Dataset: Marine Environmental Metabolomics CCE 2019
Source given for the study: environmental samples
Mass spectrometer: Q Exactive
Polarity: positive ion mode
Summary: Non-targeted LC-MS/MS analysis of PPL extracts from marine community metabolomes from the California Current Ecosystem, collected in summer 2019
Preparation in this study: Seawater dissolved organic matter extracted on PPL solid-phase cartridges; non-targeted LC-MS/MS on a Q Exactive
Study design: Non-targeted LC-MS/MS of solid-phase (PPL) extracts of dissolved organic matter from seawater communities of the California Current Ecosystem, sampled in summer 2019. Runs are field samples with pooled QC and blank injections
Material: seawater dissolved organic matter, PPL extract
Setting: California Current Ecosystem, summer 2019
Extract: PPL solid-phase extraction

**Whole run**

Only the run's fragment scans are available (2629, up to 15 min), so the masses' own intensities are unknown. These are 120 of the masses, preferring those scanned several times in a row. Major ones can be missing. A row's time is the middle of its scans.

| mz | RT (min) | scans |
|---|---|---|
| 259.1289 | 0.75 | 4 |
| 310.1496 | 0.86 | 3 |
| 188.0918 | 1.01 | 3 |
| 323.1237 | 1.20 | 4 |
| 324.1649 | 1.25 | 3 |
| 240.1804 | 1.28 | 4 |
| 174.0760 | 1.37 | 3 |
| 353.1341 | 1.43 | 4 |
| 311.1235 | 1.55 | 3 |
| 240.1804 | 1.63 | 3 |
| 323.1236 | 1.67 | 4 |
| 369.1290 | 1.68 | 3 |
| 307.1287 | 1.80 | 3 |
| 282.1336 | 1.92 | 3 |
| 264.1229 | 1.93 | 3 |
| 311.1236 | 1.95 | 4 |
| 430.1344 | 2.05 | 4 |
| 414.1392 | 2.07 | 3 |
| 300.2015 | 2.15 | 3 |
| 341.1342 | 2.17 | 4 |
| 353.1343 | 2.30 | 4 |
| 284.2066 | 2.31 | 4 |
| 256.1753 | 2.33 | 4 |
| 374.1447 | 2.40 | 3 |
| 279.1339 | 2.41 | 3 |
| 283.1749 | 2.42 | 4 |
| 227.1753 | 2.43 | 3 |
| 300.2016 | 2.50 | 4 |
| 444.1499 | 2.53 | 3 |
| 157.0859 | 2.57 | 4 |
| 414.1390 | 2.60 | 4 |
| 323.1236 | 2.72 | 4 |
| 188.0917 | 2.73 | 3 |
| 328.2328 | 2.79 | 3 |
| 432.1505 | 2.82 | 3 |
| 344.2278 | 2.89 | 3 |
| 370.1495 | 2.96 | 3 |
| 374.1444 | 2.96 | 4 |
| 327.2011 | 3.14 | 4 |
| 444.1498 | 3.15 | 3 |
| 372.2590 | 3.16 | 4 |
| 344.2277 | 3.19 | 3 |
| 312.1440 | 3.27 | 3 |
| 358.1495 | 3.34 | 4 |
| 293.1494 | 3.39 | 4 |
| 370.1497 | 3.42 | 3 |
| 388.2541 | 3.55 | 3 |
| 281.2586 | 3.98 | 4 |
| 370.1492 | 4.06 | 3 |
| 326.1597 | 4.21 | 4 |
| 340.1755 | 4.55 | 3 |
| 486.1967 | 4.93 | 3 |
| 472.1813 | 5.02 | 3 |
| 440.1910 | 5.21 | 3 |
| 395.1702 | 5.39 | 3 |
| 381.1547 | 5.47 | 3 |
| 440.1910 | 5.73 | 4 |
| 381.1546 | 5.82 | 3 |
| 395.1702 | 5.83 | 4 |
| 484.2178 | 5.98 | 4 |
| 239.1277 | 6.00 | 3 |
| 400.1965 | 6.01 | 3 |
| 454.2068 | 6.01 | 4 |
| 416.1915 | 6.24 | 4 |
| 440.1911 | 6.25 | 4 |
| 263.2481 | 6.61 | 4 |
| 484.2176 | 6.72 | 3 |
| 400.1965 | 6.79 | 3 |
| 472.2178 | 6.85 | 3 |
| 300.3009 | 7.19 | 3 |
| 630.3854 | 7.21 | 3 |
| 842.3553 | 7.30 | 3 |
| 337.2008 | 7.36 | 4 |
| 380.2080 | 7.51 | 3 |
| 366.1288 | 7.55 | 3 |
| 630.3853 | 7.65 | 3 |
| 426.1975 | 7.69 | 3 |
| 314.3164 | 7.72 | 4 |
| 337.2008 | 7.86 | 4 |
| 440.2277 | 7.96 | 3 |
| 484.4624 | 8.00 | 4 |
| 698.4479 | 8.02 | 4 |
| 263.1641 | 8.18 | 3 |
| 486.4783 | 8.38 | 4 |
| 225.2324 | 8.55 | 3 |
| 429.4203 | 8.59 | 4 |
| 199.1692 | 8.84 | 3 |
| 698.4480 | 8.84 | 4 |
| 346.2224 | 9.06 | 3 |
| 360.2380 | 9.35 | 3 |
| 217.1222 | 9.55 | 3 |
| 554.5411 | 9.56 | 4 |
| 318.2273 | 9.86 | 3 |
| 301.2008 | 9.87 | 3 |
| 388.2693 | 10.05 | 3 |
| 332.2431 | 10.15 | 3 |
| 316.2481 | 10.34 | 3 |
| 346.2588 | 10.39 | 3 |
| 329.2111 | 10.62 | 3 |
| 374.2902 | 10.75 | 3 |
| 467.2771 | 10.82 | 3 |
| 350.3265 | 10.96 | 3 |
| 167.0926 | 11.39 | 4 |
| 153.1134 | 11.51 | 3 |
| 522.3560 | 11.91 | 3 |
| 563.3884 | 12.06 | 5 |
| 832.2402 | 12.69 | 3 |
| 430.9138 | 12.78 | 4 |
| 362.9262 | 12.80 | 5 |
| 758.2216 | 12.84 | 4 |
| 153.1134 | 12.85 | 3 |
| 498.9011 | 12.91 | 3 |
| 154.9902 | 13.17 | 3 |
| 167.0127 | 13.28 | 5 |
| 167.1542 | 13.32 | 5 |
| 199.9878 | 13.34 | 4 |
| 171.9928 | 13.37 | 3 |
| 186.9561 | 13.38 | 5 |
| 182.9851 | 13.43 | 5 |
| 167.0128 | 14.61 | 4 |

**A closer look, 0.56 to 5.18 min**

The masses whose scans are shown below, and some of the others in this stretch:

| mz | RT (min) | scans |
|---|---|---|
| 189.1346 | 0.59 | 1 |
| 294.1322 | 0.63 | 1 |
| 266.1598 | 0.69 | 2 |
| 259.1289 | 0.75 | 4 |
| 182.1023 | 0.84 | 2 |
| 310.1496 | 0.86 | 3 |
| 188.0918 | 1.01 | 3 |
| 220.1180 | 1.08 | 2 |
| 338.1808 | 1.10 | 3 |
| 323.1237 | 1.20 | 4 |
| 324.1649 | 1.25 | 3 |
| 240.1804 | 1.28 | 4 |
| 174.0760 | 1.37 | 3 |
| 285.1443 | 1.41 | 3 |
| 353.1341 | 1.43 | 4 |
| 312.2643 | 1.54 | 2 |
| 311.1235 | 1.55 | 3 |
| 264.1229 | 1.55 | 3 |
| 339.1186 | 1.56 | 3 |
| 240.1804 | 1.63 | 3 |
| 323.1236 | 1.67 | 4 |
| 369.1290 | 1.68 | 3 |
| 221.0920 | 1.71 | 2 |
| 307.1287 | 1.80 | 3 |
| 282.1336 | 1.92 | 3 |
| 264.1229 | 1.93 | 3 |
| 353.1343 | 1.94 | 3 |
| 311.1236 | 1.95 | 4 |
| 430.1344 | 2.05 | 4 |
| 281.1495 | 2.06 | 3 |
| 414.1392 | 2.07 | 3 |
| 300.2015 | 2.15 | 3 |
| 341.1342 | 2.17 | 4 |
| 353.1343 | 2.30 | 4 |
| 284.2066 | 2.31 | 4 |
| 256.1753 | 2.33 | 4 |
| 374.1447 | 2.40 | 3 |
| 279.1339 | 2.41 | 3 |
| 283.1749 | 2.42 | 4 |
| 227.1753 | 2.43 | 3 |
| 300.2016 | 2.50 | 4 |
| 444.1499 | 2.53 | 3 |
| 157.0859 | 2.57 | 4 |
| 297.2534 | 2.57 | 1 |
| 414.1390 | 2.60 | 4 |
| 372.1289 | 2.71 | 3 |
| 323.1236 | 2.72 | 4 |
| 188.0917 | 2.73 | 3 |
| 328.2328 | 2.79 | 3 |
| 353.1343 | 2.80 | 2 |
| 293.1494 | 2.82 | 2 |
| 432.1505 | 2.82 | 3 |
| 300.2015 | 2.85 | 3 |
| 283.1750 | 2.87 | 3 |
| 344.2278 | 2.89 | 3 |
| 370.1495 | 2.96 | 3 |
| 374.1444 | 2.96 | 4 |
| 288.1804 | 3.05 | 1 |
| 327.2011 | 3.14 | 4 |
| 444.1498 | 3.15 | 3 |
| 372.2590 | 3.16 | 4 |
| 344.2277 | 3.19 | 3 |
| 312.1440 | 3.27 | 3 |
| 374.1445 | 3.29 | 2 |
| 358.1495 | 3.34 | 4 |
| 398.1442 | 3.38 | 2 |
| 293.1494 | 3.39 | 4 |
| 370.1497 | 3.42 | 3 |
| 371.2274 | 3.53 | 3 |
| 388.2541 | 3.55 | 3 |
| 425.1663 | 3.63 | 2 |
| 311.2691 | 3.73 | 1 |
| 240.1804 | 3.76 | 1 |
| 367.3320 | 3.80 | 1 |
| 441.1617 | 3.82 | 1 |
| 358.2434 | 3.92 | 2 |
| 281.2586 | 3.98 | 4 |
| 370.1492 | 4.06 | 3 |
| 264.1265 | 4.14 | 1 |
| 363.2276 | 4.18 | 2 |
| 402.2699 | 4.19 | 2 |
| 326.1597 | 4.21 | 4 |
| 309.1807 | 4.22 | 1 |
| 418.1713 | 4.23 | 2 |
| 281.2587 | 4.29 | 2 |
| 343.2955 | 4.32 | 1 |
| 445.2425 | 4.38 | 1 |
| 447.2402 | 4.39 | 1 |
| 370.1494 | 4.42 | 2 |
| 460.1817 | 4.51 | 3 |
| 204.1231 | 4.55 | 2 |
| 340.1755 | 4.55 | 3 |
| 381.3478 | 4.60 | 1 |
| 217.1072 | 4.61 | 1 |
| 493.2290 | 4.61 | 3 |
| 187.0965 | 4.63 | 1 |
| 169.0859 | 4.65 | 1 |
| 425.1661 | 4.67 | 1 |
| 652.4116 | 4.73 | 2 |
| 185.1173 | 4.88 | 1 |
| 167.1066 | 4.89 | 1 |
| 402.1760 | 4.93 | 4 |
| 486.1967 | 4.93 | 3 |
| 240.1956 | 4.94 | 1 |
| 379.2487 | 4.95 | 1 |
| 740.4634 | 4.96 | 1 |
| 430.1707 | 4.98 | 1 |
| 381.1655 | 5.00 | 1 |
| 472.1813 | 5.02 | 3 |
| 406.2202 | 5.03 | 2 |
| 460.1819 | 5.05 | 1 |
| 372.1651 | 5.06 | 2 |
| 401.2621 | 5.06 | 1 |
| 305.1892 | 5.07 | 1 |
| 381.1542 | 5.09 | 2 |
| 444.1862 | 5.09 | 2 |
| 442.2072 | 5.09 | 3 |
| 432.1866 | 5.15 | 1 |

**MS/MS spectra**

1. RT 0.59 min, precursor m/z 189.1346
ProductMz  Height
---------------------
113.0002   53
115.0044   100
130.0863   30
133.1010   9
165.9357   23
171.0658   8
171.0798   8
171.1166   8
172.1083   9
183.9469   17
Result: Composition C7H17N4O2+; not identified further. A better scan would help confirm this. Some main peaks are unassigned, so the spectrum may be mixed.

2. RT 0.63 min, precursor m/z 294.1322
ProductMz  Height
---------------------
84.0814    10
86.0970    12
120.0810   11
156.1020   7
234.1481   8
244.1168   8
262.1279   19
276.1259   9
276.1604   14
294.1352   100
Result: Small ions: 156.1020 C8H14NO2+, 120.0810 C8H10N+, 86.0970 C5H12N+, 84.0814 C5H10N+. Possible markers: 120.0810 (phenylalanine immonium), 86.0970 (leucine or isoleucine immonium), 84.0814 (lysine or pipecolate immonium).

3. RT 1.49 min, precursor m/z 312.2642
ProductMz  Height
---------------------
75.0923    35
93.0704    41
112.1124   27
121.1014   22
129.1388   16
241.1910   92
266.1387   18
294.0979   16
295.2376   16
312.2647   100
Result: Neutral losses: NH3 to 295.2376. Small ions: 129.1388 C7H17N2+, 112.1124 C7H14N+, 93.0704 C7H9+, 75.0923 C3H11N2+.

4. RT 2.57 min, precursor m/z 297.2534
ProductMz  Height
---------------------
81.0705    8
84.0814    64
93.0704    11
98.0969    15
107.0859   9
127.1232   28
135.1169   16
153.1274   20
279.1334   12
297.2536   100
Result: Ranked ion formulas (unconfirmed): C17H33N2O2+, score 0.61. Under C17H33N2O2+: assigned product ions: 153.1274 C10H17O+, 135.1169 C10H15+, 127.1232 C7H15N2+, 107.0859 C8H11+, 98.0969 C6H12N+, 93.0704 C7H9+, 84.0814 C5H10N+, 81.0705 C6H9+.

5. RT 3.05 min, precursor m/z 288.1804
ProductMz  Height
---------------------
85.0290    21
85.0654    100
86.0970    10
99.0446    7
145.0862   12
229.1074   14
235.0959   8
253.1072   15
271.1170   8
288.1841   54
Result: Neutral losses: C3H9N to 229.1074. Ranked ion formulas (unconfirmed): C14H26NO5+, score 0.75. Top candidate: [M+H]+ of C14H25NO5. Under C14H26NO5+: fragment formulas: 229.1074 C11H17O5+, 145.0862 C7H13O3+, 99.0446 C5H7O2+, 86.0970 C5H12N+, 85.0654 C5H9O+, 85.0290 C4H5O2+.

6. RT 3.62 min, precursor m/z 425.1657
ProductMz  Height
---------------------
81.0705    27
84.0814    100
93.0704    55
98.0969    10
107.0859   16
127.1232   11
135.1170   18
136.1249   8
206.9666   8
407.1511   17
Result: Small ions: 135.1170 C10H15+, 127.1232 C7H15N2+, 107.0859 C8H11+, 98.0969 C6H12N+, 93.0704 C7H9+, 84.0814 C5H10N+, 81.0705 C6H9+. Possible markers: 84.0814 (lysine or pipecolate immonium).

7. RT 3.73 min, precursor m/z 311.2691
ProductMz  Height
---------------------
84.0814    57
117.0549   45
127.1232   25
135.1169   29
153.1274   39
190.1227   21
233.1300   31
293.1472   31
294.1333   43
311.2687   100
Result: Small ions: 153.1274 C10H17O+, 135.1169 C10H15+, 127.1232 C7H15N2+, 84.0814 C5H10N+. Possible markers: 84.0814 (lysine or pipecolate immonium).

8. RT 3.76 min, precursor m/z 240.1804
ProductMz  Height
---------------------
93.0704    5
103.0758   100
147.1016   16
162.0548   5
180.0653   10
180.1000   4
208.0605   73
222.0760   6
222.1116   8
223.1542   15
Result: [M+NH4]+ of C10H22O5, probably Tetraglyme, COCCOCCOCCOCCOC. Likely class: Organooxygen compounds.
Peak formulas, by exact mass:
- 223.1542: C10H23O5+
- 147.1016: C7H15O3+
- 103.0758: C5H11O2+
- 93.0704: C7H9+
Chance of each structure for C10H22O5 [M+NH4]+:
- Tetraglyme, COCCOCCOCCOCCOC: 0.84
- not listed: 0.16

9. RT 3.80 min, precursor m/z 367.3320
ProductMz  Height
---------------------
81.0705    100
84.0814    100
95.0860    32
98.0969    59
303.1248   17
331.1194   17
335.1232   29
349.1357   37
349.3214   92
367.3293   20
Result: C22H43N2O2+; most likely C22H42N2O2 as [M+H]+. No structure assigned.
Peak formulas, by exact mass:
- 367.3293: C22H43N2O2+ (precursor)
- 349.3214: C22H41N2O+
- 98.0969: C6H12N+
- 95.0860: C7H11+
- 84.0814: C5H10N+
- 81.0705: C6H9+

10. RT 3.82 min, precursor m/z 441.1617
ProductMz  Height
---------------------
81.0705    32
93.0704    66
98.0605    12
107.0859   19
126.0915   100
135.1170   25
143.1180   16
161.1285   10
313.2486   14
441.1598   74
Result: Small ions: 161.1285 C7H17N2O2+, 143.1180 C7H15N2O+, 135.1170 C10H15+, 126.0915 C7H12NO+, 107.0859 C8H11+, 98.0605 C5H8NO+, 93.0704 C7H9+, 81.0705 C6H9+. Ranked ion formulas (unconfirmed): C18H25N4O9+, score 0.44.

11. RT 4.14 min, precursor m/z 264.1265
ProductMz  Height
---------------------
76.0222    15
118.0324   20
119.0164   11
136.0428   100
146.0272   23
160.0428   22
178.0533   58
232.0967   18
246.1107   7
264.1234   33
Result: Best ion formula, uncertain: C11H22NO4S+.
Peak formulas, by exact mass:
- 178.0533: C6H12NO3S+
- 160.0428: C6H10NO2S+
- 146.0272: C5H8NO2S+
- 136.0428: C4H10NO2S+
- 119.0164: C4H7O2S+
- 118.0324: C4H8NOS+
- 76.0222: C2H6NS+

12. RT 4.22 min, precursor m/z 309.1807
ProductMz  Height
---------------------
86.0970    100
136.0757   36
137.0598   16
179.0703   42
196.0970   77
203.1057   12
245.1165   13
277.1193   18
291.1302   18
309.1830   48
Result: C16H25N2O4+; most likely C16H24N2O4 as [M+H]+. No structure assigned. Likely class: Carboxylic acids and derivatives.
Peak formulas, by exact mass:
- 309.1830: C16H25N2O4+ (precursor)
- 196.0970: C10H14NO3+
- 179.0703: C10H11O3+
- 137.0598: C8H9O2+
- 136.0757: C8H10NO+
- 86.0970: C5H12N+
Chance of each structure for C16H24N2O4 [M+H]+:
- COC(=O)C(Cc1ccc(O)cc1)NC(=O)C(N)CC(C)C: 0.18
- not listed: 0.82

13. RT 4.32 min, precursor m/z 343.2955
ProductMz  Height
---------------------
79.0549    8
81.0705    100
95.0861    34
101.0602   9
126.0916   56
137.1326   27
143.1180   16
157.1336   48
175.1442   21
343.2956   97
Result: Composition C19H39N2O3+; not identified further.
Peak formulas, by exact mass:
- 343.2956: C19H39N2O3+ (precursor)
- 175.1442: C8H19N2O2+
- 157.1336: C8H17N2O+
- 143.1180: C7H15N2O+
- 137.1326: C10H17+
- 126.0916: C7H12NO+
- 101.0602: C5H9O2+
- 95.0861: C7H11+
- 81.0705: C6H9+
- 79.0549: C6H7+

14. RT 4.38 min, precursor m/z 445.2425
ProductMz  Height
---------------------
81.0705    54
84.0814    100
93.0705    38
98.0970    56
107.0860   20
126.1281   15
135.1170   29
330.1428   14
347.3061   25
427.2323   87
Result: Neutral losses: H2O to 427.2323. Small ions: 135.1170 C10H15+, 126.1281 C8H16N+, 107.0860 C8H11+, 98.0970 C6H12N+, 93.0705 C7H9+, 84.0814 C5H10N+, 81.0705 C6H9+. Possible markers: 84.0814 (lysine or pipecolate immonium).

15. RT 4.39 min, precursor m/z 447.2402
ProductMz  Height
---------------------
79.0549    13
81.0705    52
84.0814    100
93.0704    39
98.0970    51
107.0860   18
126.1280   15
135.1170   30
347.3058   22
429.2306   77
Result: Neutral losses: H2O to 429.2306. Small ions: 135.1170 C10H15+, 126.1280 C8H16N+, 107.0860 C8H11+, 98.0970 C6H12N+, 93.0704 C7H9+, 84.0814 C5H10N+, 81.0705 C6H9+, 79.0549 C6H7+. Possible markers: 84.0814 (lysine or pipecolate immonium). Ranked ion formulas (unconfirmed): C25H36ClN2O3+, score 0.12; C26H31N4O3+, score 0.11.

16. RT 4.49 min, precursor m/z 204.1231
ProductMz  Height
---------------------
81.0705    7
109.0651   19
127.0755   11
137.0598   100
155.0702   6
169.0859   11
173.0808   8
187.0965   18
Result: Composition C9H18NO4+; not identified further.
Peak formulas, by exact mass:
- 187.0965: C9H15O4+
- 173.0808: C8H13O4+
- 169.0859: C9H13O3+
- 155.0702: C8H11O3+
- 137.0598: C8H9O2+
- 127.0755: C7H11O2+
- 109.0651: C7H9O+
- 81.0705: C6H9+

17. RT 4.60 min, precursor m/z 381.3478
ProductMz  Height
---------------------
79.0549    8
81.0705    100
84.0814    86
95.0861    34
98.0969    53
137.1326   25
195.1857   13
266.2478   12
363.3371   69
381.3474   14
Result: Best ion formula, uncertain: C23H45N2O2+.
Peak formulas, by exact mass:
- 381.3474: C23H45N2O2+ (precursor)
- 363.3371: C23H43N2O+
- 266.2478: C17H32NO+
- 195.1857: C12H23N2+
- 137.1326: C10H17+
- 98.0969: C6H12N+
- 95.0861: C7H11+
- 84.0814: C5H10N+
- 81.0705: C6H9+
- 79.0549: C6H7+

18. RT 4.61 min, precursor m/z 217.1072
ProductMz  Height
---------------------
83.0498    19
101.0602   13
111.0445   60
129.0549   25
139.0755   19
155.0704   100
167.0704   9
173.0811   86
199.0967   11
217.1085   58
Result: Composition C10H17O5+; not identified further.
Peak formulas, by exact mass:
- 217.1085: C10H17O5+ (precursor)
- 199.0967: C10H15O4+
- 173.0811: C8H13O4+
- 167.0704: C9H11O3+
- 155.0704: C8H11O3+
- 139.0755: C8H11O2+
- 129.0549: C6H9O3+
- 111.0445: C6H7O2+
- 101.0602: C5H9O2+
- 83.0498: C5H7O+

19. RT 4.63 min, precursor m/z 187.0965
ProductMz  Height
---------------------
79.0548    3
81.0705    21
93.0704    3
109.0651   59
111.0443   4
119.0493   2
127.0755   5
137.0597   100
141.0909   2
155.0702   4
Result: Composition C9H15O4+; not identified further.
Peak formulas, by exact mass:
- 155.0702: C8H11O3+
- 137.0597: C8H9O2+
- 127.0755: C7H11O2+
- 111.0443: C6H7O2+
- 109.0651: C7H9O+
- 81.0705: C6H9+

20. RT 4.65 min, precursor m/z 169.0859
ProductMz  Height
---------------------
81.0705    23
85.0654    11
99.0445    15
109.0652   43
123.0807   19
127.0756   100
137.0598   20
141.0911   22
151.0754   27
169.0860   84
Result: C9H13O3+; most likely C9H12O3 as [M+H]+. No structure assigned.
Peak formulas, by exact mass:
- 169.0860: C9H13O3+ (precursor)
- 151.0754: C9H11O2+
- 141.0911: C8H13O2+
- 137.0598: C8H9O2+
- 127.0756: C7H11O2+
- 123.0807: C8H11O+
- 109.0652: C7H9O+
- 99.0445: C5H7O2+
- 85.0654: C5H9O+
- 81.0705: C6H9+
Chance of each structure for C9H12O3 [M+H]+:
- 3-methyl-4,7-dioxooct-2-enal, CC(=O)CCC(=O)C(C)=CC=O: 0.06
- 3-acetyl-4-methylhex-3-ene-2,5-dione, CC(=O)C(C)=C(C(C)=O)C(C)=O: 0.05
- 4-acetylhept-3-ene-2,6-dione, CC(=O)C=C(CC(C)=O)C(C)=O: 0.04
- CC(=O)C1=C(C)OC2OCCC12: 0.04
- not listed: 0.81

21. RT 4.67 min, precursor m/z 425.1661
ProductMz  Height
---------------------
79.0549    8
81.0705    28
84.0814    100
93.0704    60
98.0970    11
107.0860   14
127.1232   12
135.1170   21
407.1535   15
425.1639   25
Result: Small ions: 135.1170 C10H15+, 127.1232 C7H15N2+, 107.0860 C8H11+, 98.0970 C6H12N+, 93.0704 C7H9+, 84.0814 C5H10N+, 81.0705 C6H9+, 79.0549 C6H7+. Possible markers: 84.0814 (lysine or pipecolate immonium). Ranked ion formulas (unconfirmed): C18H25N4O8+, score 0.16.

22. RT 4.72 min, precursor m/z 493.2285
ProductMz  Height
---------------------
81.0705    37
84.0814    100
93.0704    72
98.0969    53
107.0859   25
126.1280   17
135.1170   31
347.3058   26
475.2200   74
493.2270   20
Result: Neutral losses: H2O to 475.2200. Small ions: 135.1170 C10H15+, 126.1280 C8H16N+, 107.0859 C8H11+, 98.0969 C6H12N+, 93.0704 C7H9+, 84.0814 C5H10N+, 81.0705 C6H9+. Possible markers: 84.0814 (lysine or pipecolate immonium). Ranked ion formulas (unconfirmed): C23H33N4O8+, score 0.25.

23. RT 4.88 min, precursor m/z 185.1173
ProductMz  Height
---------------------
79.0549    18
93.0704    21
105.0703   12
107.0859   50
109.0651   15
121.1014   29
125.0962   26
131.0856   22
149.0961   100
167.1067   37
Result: Composition C10H17O3+; not identified further.
Peak formulas, by exact mass:
- 167.1067: C10H15O2+
- 149.0961: C10H13O+
- 131.0856: C10H11+
- 125.0962: C8H13O+
- 109.0651: C7H9O+
- 107.0859: C8H11+
- 105.0703: C8H9+
- 93.0704: C7H9+
- 79.0549: C6H7+

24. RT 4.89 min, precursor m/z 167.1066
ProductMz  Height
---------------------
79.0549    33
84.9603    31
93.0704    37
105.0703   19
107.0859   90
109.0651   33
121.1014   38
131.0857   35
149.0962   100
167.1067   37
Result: Composition C10H15O2+; not identified further. Possibly formed in the source.
Peak formulas, by exact mass:
- 167.1067: C10H15O2+ (precursor)
- 149.0962: C10H13O+
- 131.0857: C10H11+
- 109.0651: C7H9O+
- 107.0859: C8H11+
- 105.0703: C8H9+
- 93.0704: C7H9+
- 79.0549: C6H7+

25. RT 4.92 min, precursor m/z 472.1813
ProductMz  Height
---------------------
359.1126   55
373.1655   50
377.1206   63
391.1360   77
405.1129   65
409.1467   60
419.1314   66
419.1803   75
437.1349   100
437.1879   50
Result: Composition C21H30NO11+; not identified further.

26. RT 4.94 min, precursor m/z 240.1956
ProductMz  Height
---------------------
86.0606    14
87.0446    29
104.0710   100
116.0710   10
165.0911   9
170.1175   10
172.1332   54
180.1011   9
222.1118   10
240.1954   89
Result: C14H26NO2+; most likely C14H25NO2 as [M+H]+. No structure assigned.
Peak formulas, by exact mass:
- 240.1954: C14H26NO2+ (precursor)
- 172.1332: C9H18NO2+
- 170.1175: C9H16NO2+
- 116.0710: C5H10NO2+
- 104.0710: C4H10NO2+
- 87.0446: C4H7O2+
- 86.0606: C4H8NO+
Chance of each structure for C14H25NO2 [M+H]+:
- CC(C)=CCN(CC=C(C)C)CCCC(=O)O (in silico): 0.11
- not listed: 0.89

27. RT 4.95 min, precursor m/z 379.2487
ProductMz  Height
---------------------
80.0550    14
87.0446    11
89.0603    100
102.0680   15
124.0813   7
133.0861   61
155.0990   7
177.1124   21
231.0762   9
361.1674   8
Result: Best ion formula, uncertain: C22H35O5+.
Peak formulas, by exact mass:
- 87.0446: C4H7O2+

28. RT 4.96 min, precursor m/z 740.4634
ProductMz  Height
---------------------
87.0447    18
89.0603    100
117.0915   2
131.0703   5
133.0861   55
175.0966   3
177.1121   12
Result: [M+NH4]+ of C32H66O17, probably HO-PEG16-OH, OCCOCCOCCOCCOCCOCCOCCOCCOCCOCCOCCOCCOCCOCCOCCOCCO. Likely class: Organooxygen compounds.
Peak formulas, by exact mass:
- 177.1121: C8H17O4+
- 131.0703: C6H11O3+
- 89.0603: C4H9O2+
- 87.0447: C4H7O2+
Chance of each structure for C32H66O17 [M+NH4]+:
- HO-PEG16-OH, OCCOCCOCCOCCOCCOCCOCCOCCOCCOCCOCCOCCOCCOCCOCCOCCO: 0.84
- not listed: 0.16

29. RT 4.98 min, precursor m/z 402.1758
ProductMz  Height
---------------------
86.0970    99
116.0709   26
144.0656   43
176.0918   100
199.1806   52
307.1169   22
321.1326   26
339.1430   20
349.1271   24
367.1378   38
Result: Composition C18H28NO9+; not identified further.

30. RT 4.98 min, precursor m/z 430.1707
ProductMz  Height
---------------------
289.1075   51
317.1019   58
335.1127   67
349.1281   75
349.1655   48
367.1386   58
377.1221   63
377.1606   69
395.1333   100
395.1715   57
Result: C19H28NO10+; most likely C19H24O10 as [M+NH4]+. No structure assigned.
Peak formulas, by exact mass:
- 335.1127: C17H19O7+
- 317.1019: C17H17O6+
- 289.1075: C16H17O5+

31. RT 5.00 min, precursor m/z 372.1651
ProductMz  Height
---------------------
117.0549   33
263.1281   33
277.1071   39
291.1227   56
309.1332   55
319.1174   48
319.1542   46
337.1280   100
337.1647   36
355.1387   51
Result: C17H26NO8+; most likely C17H22O8 as [M+NH4]+. No structure assigned.
Peak formulas, by exact mass:
- 309.1332: C16H21O6+
- 291.1227: C16H19O5+
- 277.1071: C15H17O5+
- 263.1281: C15H19O4+
- 117.0549: C5H9O3+

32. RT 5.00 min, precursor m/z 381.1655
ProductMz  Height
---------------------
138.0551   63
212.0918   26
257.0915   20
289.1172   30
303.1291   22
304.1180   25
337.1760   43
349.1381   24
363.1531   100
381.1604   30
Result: Composition C18H25N2O7+; not identified further. A better scan would help confirm this.

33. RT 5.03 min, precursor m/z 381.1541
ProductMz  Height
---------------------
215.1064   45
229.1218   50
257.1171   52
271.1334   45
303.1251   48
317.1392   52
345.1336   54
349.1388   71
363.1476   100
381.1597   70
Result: Neutral losses: 2 H2O to 345.1336, CH2O2 + H2O to 317.1392.

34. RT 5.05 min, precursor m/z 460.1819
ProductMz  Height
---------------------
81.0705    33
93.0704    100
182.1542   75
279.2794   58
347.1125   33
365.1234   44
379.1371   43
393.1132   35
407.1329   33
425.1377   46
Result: Composition C20H30NO11+; not identified further. A better scan would help confirm this.
Peak formulas, by exact mass:
- 365.1234: C18H21O8+
- 182.1542: C11H20NO+
- 93.0704: C7H9+
- 81.0705: C6H9+

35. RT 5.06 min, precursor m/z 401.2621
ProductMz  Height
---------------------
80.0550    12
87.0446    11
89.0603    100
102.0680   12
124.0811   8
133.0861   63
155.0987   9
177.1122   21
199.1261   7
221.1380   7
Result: Small ions: 89.0603 C4H9O2+, 87.0446 C4H7O2+. Possible markers: 89.0603 (polyethylene glycol unit).

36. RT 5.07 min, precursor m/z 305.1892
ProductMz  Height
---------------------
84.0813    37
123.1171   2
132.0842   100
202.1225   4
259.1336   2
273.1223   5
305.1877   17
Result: Small ions: 84.0813 C5H10N+. Possible markers: 84.0813 (lysine or pipecolate immonium). Ranked ion formulas (unconfirmed): C14H29N2O3S+, score 0.26.

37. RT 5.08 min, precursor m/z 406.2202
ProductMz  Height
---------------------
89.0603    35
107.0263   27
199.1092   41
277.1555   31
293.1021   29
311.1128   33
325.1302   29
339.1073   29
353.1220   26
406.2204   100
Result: Composition C16H37ClNO8+; not identified further. A better scan would help confirm this.

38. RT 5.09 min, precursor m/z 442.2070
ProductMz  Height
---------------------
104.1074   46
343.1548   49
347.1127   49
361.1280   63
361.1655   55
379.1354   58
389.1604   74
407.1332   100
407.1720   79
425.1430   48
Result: Neutral losses: H2O + NH3 to 407.1720. Small ions: 104.1074 C5H14NO+. Possible markers: 104.1074 (choline).

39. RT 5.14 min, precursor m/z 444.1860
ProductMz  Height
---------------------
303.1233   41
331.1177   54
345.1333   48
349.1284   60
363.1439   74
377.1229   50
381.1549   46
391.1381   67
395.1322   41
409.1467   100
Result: C20H30NO10+; most likely C20H26O10 as [M+NH4]+. No structure assigned.
Peak formulas, by exact mass:
- 381.1549: C19H25O8+
- 363.1439: C19H23O7+
- 349.1284: C18H21O7+
- 345.1333: C19H21O6+
- 331.1177: C18H19O6+
- 303.1233: C17H19O5+

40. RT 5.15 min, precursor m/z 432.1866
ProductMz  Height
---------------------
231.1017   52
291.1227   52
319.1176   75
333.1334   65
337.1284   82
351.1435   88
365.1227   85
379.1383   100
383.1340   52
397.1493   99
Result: C19H30NO10+; most likely C19H26O10 as [M+NH4]+. No structure assigned.
Peak formulas, by exact mass:
- 383.1340: C18H23O9+
- 337.1284: C17H21O7+
- 333.1334: C18H21O6+
- 319.1176: C17H19O6+
- 291.1227: C16H19O5+
- 231.1017: C14H15O3+

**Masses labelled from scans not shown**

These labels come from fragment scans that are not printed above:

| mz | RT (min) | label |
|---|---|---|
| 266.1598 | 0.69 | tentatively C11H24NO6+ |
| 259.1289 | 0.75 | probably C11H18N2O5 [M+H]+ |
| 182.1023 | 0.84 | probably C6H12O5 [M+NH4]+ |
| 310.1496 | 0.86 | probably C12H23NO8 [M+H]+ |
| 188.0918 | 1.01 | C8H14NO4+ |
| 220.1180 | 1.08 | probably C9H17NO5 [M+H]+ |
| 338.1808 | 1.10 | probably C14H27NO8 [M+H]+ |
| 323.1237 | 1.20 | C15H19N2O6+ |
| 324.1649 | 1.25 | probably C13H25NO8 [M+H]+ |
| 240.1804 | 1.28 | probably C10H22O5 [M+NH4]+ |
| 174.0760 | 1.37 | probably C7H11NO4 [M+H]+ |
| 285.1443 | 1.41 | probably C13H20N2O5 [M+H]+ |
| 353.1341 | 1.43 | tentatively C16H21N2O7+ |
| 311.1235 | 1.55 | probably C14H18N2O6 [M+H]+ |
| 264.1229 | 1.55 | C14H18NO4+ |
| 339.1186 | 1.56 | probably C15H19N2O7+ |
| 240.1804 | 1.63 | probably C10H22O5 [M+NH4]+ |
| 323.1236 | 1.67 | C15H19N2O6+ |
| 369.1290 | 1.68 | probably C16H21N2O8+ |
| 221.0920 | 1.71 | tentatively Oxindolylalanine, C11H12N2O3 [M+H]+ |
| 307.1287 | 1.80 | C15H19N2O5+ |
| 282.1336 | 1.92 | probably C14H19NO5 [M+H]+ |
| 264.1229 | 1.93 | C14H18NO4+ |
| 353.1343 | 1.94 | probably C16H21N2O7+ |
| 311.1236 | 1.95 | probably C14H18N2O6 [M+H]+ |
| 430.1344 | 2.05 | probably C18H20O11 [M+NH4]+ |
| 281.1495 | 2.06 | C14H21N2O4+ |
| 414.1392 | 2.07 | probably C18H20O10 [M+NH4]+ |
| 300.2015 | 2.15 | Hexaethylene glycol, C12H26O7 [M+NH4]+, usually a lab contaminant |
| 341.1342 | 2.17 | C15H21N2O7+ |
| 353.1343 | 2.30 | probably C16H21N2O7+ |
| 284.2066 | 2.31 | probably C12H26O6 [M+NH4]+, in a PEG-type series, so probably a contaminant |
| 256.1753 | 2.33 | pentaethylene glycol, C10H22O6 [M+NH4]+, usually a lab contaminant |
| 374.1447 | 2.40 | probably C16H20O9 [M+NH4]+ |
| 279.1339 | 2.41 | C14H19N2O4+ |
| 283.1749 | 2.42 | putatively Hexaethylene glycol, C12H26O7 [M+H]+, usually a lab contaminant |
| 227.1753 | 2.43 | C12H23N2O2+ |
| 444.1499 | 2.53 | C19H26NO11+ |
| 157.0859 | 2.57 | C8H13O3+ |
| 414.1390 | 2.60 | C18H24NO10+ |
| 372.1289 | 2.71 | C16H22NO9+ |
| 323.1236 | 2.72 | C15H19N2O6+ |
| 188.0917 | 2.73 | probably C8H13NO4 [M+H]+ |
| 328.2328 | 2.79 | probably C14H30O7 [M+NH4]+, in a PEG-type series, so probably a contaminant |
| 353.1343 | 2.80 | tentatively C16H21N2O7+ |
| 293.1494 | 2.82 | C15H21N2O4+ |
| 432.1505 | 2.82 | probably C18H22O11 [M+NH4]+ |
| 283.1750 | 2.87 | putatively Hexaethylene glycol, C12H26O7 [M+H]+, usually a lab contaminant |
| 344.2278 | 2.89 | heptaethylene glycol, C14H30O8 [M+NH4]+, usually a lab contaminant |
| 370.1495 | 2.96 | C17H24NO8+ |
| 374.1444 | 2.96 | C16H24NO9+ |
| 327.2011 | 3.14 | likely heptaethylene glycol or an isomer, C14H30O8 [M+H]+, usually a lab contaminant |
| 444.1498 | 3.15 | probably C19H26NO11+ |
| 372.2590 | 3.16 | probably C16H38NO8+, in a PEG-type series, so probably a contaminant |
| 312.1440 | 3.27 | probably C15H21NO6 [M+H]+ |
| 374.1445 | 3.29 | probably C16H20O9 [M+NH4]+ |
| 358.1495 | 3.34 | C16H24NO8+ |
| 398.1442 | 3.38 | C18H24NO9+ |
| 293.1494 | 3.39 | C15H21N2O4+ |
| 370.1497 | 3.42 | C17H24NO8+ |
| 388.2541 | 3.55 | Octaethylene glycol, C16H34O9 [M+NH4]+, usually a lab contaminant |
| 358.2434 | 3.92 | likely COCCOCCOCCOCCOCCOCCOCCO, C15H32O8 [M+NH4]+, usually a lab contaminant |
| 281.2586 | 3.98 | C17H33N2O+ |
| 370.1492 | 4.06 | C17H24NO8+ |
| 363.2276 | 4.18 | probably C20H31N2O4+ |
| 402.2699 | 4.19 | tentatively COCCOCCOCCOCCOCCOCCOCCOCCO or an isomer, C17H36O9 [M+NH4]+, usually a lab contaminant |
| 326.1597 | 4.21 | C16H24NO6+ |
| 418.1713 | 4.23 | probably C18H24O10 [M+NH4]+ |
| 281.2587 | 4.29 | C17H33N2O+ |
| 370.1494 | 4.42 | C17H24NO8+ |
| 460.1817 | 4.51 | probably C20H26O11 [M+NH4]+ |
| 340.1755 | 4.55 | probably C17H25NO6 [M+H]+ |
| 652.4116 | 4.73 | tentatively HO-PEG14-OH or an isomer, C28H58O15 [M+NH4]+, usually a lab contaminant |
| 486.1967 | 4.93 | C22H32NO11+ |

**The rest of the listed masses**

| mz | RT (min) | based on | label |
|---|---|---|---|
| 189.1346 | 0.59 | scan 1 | probably C7H17N4O2+ (the spectrum may be mixed) |
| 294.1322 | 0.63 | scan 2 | unassigned |
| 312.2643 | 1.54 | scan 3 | unassigned |
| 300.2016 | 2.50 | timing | probably [M+NH4]+ of the molecule that gives 283.1749 (putatively Hexaethylene glycol), usually a lab contaminant |
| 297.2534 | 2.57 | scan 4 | unassigned |
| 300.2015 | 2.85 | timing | probably [M+NH4]+ of the molecule that gives 283.1750 (putatively Hexaethylene glycol), usually a lab contaminant |
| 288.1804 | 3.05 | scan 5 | unassigned |
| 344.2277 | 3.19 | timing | probably [M+NH4]+ of the molecule that gives 327.2011 (likely heptaethylene glycol or an isomer), usually a lab contaminant |
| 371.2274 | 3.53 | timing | probably [M+H]+ of the molecule that gives 388.2541 (Octaethylene glycol), usually a lab contaminant |
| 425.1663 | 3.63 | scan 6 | unassigned |
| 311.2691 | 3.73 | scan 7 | unassigned |
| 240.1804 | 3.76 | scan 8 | likely Tetraglyme, C10H22O5 [M+NH4]+, usually a lab contaminant |
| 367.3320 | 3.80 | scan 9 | probably C22H42N2O2 [M+H]+ |
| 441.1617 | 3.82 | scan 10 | unassigned |
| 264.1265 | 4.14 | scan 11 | tentatively C11H22NO4S+ |
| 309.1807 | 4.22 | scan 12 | probably C16H24N2O4 [M+H]+ |
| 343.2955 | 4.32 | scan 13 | C19H39N2O3+ |
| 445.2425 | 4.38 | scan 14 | unassigned |
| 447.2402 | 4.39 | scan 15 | unassigned |
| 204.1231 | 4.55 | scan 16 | C9H18NO4+ |
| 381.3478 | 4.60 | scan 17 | tentatively C23H45N2O2+ |
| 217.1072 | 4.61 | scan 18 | C10H17O5+ |
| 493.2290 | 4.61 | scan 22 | unassigned |
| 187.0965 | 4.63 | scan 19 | C9H15O4+ |
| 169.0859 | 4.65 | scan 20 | probably C9H12O3 [M+H]+ |
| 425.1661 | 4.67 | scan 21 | unassigned |
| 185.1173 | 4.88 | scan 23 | C10H17O3+ |
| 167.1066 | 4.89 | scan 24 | C10H15O2+ |
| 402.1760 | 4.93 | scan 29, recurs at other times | probably C18H28NO9+ (perhaps background, or a peak's tail) |
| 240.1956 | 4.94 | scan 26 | probably C14H25NO2 [M+H]+ |
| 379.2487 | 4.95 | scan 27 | tentatively C22H35O5+ |
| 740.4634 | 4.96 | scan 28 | likely HO-PEG16-OH, C32H66O17 [M+NH4]+, usually a lab contaminant |
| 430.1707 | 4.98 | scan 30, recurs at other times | probably C19H24O10 [M+NH4]+ (perhaps background, or a peak's tail) |
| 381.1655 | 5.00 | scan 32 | probably C18H25N2O7+ |
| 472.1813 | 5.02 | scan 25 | probably C21H30NO11+ |
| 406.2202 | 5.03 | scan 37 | probably C16H37ClNO8+ |
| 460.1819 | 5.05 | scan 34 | probably C20H30NO11+ |
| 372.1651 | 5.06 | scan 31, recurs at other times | probably C17H22O8 [M+NH4]+ (perhaps background, or a peak's tail) |
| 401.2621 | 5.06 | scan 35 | unassigned |
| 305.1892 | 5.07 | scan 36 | unassigned |
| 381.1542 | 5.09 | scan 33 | unassigned |
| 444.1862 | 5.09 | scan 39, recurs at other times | probably C20H26O10 [M+NH4]+ (perhaps background, or a peak's tail) |
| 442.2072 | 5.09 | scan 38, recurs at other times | unassigned (perhaps background, or a peak's tail) |
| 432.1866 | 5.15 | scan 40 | probably C19H26O10 [M+NH4]+ |

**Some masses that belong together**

- At 2.42 min, 2 masses probably come from one molecule, putatively Hexaethylene glycol (C12H26O7), usually a lab contaminant: 283.1749 [M+H]+ and 300.2016 [M+NH4]+.
- At 2.87 min, 2 masses probably come from one molecule, putatively Hexaethylene glycol (C12H26O7), usually a lab contaminant: 283.1750 [M+H]+ and 300.2015 [M+NH4]+.
- At 3.14 min, 2 masses probably come from one molecule, likely heptaethylene glycol or an isomer (C14H30O8), usually a lab contaminant: 327.2011 [M+H]+ and 344.2277 [M+NH4]+.
- At 3.55 min, 2 masses probably come from one molecule, Octaethylene glycol (C16H34O9), usually a lab contaminant: 388.2541 [M+NH4]+ and 371.2274 [M+H]+.